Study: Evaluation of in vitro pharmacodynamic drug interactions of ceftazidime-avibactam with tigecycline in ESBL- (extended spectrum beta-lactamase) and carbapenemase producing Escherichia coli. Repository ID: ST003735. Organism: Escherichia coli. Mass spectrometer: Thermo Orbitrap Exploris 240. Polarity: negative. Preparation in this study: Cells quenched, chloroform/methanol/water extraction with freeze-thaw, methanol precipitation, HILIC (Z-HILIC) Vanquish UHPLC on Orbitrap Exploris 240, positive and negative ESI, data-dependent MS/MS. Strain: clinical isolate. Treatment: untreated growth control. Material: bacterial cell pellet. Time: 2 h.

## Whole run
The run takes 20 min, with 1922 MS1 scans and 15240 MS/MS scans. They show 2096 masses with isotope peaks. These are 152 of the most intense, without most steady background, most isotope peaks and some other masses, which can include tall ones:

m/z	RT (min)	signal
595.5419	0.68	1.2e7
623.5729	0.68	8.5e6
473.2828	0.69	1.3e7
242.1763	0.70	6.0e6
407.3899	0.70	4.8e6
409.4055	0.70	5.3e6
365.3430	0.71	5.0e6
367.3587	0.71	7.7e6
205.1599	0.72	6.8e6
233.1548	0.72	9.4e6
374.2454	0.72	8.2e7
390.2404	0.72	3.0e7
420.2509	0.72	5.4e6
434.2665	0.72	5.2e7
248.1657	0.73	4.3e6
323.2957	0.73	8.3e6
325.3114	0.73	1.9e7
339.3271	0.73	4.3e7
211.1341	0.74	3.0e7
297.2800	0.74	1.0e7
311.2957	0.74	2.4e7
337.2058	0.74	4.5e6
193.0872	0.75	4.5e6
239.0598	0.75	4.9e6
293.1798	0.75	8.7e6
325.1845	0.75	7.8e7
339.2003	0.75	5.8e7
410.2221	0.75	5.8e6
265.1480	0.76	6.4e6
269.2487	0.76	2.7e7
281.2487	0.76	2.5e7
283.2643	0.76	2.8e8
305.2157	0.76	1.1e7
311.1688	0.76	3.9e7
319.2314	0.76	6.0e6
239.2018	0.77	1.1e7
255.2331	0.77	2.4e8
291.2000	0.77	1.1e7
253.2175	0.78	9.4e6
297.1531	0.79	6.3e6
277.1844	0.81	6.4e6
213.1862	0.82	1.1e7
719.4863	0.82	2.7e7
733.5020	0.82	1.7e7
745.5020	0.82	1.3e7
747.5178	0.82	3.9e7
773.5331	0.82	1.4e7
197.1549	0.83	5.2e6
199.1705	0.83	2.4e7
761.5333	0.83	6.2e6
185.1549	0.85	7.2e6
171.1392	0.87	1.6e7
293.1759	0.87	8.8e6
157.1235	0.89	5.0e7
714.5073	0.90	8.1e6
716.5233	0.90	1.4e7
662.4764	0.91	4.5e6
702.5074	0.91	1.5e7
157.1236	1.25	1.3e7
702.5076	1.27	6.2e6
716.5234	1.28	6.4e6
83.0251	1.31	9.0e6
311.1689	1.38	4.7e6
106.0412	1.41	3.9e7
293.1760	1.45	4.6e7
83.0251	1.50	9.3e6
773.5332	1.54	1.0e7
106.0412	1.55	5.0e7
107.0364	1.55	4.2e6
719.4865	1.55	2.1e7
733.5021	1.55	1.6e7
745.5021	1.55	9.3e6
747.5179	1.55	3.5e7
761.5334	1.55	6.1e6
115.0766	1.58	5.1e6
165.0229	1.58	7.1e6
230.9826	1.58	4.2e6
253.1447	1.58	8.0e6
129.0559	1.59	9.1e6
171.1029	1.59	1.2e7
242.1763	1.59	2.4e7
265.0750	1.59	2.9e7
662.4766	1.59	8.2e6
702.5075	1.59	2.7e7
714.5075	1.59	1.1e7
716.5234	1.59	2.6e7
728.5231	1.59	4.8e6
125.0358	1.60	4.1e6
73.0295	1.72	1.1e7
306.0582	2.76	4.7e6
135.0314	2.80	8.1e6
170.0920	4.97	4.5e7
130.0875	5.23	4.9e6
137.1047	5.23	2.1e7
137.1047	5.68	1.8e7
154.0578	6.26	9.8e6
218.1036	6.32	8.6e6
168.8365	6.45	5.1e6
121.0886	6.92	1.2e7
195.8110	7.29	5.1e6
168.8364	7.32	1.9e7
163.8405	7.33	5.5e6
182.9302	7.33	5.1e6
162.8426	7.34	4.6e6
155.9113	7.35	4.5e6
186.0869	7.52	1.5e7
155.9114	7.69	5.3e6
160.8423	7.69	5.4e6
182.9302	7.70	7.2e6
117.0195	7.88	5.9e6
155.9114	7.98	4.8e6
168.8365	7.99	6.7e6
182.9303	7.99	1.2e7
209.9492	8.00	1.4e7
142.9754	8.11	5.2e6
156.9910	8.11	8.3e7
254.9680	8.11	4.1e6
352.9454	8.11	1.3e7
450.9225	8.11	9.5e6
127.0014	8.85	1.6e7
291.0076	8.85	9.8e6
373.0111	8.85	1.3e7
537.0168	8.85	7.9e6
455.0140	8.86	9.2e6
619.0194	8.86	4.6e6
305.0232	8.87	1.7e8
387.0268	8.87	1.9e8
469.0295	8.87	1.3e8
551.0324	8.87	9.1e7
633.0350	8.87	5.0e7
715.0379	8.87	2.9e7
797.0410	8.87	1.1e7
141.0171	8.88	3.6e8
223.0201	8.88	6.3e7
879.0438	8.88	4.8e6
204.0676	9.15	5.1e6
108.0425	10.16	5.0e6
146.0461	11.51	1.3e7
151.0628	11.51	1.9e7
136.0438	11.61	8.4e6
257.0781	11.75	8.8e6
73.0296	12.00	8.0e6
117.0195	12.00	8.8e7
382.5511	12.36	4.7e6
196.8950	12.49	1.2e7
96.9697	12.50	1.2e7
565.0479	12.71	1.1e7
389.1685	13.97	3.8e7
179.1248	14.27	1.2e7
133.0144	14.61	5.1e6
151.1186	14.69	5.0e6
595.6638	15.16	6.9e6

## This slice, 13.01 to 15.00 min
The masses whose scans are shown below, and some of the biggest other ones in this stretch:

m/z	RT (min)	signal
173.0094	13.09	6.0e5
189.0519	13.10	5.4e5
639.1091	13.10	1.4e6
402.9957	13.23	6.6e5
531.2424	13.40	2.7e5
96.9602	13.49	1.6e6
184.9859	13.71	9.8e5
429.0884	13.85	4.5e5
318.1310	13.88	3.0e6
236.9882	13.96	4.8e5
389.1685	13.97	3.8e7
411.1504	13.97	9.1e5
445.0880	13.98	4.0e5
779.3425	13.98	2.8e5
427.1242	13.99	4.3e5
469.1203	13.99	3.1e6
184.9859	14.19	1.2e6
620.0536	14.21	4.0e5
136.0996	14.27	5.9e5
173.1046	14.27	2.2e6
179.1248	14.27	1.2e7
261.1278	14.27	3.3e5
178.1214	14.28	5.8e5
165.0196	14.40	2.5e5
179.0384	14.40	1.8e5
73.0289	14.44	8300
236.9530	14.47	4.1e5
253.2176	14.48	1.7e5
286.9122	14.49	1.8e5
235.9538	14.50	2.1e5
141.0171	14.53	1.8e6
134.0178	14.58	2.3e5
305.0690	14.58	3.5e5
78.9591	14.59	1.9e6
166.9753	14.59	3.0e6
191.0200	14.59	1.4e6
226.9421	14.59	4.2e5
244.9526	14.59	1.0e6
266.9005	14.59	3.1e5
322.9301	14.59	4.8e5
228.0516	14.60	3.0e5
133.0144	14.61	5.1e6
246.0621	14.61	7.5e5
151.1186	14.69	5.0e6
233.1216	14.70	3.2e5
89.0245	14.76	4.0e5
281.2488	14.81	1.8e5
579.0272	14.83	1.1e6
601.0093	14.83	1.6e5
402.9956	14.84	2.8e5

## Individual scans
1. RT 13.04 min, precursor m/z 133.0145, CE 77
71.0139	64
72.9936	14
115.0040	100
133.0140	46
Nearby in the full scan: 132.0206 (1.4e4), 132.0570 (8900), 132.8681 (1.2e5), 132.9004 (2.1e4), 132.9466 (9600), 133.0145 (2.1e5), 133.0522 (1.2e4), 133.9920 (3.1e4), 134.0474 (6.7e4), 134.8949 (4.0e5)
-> The ion is C4H5O5-. Estimated probability 1.00. Class: Hydroxy acids and derivatives.
Peak formulas, by exact mass:
  71.0139 C3H3O2- (loss of CH2O3)
  72.9936 C2HO3- (loss of C2H4O2)
  115.0040 C4H3O4- (loss of H2O)
  133.0140 precursor

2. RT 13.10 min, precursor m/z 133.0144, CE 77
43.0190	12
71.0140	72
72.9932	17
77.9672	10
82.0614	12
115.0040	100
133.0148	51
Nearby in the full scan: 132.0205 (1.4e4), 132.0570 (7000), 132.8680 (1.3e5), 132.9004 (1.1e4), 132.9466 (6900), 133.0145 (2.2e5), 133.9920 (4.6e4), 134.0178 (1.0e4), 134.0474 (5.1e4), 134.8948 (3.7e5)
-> The ion is C4H5O5-. Estimated probability 1.00.
Peak formulas, by exact mass:
  43.0190 C2H3O- (loss of C2H2O4)
  71.0140 C3H3O2- (loss of CH2O3)
  72.9932 C2HO3- (loss of C2H4O2)
  115.0040 C4H3O4- (loss of H2O)
  133.0148 precursor

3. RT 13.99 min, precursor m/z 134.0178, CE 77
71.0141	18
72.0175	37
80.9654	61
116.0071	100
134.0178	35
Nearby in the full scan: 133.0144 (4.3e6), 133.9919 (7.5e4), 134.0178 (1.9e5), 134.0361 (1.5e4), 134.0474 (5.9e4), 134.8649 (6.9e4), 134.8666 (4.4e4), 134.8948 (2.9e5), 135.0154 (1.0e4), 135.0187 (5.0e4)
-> The ion is C4H5O5-. What was isolated is the M+1 isotope of that ion.

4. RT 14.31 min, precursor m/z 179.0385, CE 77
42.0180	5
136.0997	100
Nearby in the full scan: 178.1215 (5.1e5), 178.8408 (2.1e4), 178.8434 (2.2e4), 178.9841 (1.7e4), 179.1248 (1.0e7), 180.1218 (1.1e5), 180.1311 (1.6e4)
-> Tentative composition C6H11O4S-. Another ion of the same compound would help confirm this. Some main peaks are unassigned, so the spectrum may be mixed. The spectrum may be mixed.

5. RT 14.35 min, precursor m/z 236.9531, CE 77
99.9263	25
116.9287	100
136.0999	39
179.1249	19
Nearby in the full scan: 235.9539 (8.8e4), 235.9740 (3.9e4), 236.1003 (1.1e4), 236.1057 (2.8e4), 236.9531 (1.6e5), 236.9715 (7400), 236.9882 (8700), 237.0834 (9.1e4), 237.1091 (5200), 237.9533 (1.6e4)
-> Reads as inorganic or metal-containing ion. This scan alone may not settle the call. Estimated probability 0.78.

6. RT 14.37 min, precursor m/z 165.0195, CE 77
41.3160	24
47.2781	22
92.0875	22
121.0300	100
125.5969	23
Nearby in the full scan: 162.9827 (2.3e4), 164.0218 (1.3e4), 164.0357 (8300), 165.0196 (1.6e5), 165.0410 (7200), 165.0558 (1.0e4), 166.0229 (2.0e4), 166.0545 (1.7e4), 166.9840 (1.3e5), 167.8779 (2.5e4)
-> C8H5O4-; most likely C8H6O4 as [M-H]-. No structure assigned. This scan alone may not settle the call. Estimated probability 0.91.
Peak formulas, by exact mass:
  121.0300 C7H5O2- (loss of CO2)

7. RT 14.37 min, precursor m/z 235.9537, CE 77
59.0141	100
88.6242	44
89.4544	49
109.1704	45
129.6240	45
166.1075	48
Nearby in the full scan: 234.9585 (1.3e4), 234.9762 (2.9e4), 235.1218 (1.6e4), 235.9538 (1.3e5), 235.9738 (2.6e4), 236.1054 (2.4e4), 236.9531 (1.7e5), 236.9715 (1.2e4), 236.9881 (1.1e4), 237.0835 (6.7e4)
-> Reads as inorganic or metal-containing ion. This scan alone may not settle the call. Estimated probability 0.78.

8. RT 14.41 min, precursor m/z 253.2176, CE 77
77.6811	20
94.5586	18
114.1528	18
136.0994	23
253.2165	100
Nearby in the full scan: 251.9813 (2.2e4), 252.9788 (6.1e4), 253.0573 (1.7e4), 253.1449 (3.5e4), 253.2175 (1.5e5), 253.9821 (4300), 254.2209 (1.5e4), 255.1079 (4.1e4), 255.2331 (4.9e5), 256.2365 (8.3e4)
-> The ion is C16H29O2-. This scan alone may not settle the call.

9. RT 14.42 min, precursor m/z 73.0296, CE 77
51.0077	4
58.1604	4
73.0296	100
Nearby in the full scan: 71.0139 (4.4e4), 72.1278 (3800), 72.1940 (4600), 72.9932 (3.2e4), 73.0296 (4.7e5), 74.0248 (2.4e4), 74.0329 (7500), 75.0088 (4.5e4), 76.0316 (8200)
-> The ion is C3H5O2-. This scan alone may not settle the call.

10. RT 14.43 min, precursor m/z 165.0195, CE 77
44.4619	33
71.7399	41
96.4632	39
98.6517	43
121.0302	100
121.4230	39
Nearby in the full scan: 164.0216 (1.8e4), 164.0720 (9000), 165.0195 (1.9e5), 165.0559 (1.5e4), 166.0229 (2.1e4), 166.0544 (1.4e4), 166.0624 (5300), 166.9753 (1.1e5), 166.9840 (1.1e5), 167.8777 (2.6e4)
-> The ion is C8H5O4-. This scan alone may not settle the call. Some main peaks are unassigned, so the spectrum may be mixed.

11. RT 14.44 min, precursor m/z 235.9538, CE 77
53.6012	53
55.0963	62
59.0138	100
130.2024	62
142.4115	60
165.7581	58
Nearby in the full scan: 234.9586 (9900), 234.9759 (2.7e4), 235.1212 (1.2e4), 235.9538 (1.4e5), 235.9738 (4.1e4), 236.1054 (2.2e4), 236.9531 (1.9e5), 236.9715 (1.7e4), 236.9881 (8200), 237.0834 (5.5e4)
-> Reads as inorganic or metal-containing ion. This scan alone may not settle the call. Estimated probability 0.78.

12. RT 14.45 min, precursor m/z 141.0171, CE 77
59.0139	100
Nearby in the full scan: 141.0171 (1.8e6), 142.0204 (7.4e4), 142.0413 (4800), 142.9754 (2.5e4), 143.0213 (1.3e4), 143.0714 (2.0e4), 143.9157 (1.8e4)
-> Tentative composition C4H6NaO4-. Another ion of the same compound would help confirm this. Estimated probability 0.74.
Peak formulas, by exact mass:
  59.0139 C2H3O2- (loss of C2H3NaO2)

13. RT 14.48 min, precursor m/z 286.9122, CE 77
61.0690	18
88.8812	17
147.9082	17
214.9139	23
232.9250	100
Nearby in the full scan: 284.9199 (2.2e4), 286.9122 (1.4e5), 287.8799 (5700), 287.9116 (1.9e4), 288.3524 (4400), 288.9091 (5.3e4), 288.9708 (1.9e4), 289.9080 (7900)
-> Reads as inorganic or metal-containing ion. Estimated probability 0.65.

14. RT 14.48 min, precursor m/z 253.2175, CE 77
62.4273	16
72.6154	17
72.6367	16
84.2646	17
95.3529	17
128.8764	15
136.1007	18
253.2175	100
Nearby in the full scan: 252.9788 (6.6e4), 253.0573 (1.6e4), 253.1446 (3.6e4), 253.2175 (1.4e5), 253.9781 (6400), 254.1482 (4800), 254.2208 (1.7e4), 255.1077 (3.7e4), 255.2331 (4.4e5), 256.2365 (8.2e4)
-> The ion is C16H29O2-. This scan alone may not settle the call. Some main peaks are unassigned, so the spectrum may be mixed.

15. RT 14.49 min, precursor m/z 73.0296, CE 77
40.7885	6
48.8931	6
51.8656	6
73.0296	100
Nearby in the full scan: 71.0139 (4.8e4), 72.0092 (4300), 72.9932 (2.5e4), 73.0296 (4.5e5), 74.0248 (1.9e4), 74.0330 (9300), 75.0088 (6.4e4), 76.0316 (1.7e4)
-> Tentative composition C3H5O2-. This scan alone may not settle the call.

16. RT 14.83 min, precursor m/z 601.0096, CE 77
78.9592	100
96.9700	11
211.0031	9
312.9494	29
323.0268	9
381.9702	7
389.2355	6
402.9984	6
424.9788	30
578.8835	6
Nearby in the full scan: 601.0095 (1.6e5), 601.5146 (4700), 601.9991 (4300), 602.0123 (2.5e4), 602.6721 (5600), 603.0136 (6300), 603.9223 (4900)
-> Likely Uridine 5'-diphosphoglucuronic acid, O=C(O)C1OC(OP(=O)(O)OP(=O)(O)OCC2OC(n3ccc(=O)[nH]c3=O)C(O)C2O)C(O)C(O)C1O or a close isomer (C15H22N2O18P2, [M+Na-2H]-). Estimated probability 0.84. Class: Pyrimidine nucleotides. Another ion of the same compound would help confirm this.
Peak formulas, by exact mass:
  78.9592 O3P-
  96.9700 H2O4P-

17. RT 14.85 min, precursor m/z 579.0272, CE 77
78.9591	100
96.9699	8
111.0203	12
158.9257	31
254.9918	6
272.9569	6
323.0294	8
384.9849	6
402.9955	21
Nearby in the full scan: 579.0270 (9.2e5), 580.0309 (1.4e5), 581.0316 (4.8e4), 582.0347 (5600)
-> Elutes with scan 16, and together they fit one molecule, C15H22N2O18P2, as [M+Na-2H]- there and [M-H]- here. [M-H]- of Uridine 5'-diphosphoglucuronic acid (C15H22N2O18P2); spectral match. O=C(O)C1OC(OP(=O)(O)OP(=O)(O)OCC2OC(n3ccc(O)nc3=O)C(O)C2O)C(O)C(O)C1O A positional isomer or stereoisomer could give the same spectrum.
Peak formulas, by exact mass:
  78.9591 O3P-
  96.9699 H2O4P-
  111.0203 C4H3N2O2-
  254.9918 C6H8O9P-
  272.9569 C5H7O9P2-
  402.9955 C9H13N2O12P2-

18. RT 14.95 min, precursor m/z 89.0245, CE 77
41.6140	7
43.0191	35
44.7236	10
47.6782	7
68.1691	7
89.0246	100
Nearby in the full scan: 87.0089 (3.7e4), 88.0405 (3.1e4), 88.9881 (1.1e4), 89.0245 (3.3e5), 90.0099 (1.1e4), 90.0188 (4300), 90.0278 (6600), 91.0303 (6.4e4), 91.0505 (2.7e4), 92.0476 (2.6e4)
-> The ion is C3H5O3-. This scan alone may not settle the call. Estimated probability 0.98.
Peak formulas, by exact mass:
  43.0191 C2H3O- (loss of CH2O2)
  89.0246 precursor

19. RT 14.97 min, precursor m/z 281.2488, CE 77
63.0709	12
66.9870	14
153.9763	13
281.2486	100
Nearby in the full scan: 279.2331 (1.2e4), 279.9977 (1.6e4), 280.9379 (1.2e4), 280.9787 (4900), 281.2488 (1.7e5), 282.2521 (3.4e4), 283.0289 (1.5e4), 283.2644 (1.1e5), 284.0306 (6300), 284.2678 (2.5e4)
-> The ion is C18H33O2-.

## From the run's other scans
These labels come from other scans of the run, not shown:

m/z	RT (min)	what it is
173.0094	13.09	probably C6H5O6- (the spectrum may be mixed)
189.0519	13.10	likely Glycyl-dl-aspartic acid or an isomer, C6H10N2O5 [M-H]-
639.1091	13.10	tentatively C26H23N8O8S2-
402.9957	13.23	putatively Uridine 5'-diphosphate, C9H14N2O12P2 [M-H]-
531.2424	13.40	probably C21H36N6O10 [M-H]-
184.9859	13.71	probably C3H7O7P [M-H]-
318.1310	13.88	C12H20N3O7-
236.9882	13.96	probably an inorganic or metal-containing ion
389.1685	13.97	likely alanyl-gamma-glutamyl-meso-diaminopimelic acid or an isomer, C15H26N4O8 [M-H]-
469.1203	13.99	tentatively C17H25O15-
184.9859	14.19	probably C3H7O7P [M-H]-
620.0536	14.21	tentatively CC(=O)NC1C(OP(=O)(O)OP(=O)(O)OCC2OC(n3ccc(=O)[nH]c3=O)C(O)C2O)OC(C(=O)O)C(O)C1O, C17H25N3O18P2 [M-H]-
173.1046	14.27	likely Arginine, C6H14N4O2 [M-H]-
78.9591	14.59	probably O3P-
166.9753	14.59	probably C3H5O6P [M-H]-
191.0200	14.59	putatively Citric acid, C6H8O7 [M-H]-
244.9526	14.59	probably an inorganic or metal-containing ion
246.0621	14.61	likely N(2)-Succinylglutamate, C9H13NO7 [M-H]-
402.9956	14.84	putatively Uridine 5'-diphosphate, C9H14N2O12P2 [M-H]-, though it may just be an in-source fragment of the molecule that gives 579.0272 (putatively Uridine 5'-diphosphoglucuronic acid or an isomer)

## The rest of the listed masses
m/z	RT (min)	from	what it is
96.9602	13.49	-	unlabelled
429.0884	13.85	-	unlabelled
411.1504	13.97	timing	probably [M+Na-2H]- of the molecule that gives 389.1685 (C15H26N4O8)
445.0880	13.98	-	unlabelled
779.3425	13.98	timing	probably [2M-H]- of the molecule that gives 389.1685 (C15H26N4O8)
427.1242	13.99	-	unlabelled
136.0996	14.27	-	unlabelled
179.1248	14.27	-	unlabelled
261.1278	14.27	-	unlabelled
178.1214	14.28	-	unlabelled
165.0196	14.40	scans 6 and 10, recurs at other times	probably C8H6O4 [M-H]- (perhaps background, or a peak's tail)
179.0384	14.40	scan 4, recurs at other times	tentatively C6H11O4S- (the spectrum may be mixed) (perhaps background, or a peak's tail)
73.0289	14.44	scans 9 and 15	probably C3H5O2-
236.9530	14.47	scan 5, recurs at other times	probably an inorganic or metal-containing ion (perhaps background, or a peak's tail)
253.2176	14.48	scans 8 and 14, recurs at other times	probably C16H29O2- (perhaps background, or a peak's tail)
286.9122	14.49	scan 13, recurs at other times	probably an inorganic or metal-containing ion (perhaps background, or a peak's tail)
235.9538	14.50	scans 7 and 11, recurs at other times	probably an inorganic or metal-containing ion (perhaps background, or a peak's tail)
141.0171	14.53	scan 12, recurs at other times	tentatively C4H6NaO4- (perhaps background, or a peak's tail)
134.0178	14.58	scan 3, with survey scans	probably an isotope peak of 133.0144
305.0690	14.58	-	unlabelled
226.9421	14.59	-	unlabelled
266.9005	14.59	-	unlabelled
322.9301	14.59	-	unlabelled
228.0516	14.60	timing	probably [M-H-H2O]- of the molecule that gives 246.0621 (likely N(2)-Succinylglutamate)
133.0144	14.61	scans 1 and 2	C4H5O5-
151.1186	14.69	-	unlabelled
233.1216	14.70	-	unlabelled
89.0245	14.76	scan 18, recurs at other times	probably C3H5O3- (perhaps background, or a peak's tail)
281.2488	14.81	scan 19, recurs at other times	probably C18H33O2- (perhaps background, or a peak's tail)
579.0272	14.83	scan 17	putatively Uridine 5'-diphosphoglucuronic acid or an isomer, C15H22N2O18P2 [M-H]-
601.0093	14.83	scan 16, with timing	probably [M+Na-2H]- of the molecule that gives 579.0272 (putatively Uridine 5'-diphosphoglucuronic acid or an isomer)

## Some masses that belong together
- At 13.97 min, 3 masses probably come from one molecule, likely alanyl-gamma-glutamyl-meso-diaminopimelic acid or an isomer (C15H26N4O8): 389.1685 [M-H]-, 411.1504 [M+Na-2H]- and 779.3425 [2M-H]-.
- At 14.61 min, 2 masses probably come from one molecule, likely N(2)-Succinylglutamate (C9H13NO7): 246.0621 [M-H]- and 228.0516 [M-H-H2O]-.
- At 14.83 min, 2 masses probably come from one molecule, putatively Uridine 5'-diphosphoglucuronic acid or an isomer (C15H22N2O18P2): 579.0272 [M-H]- and 601.0093 [M+Na-2H]-.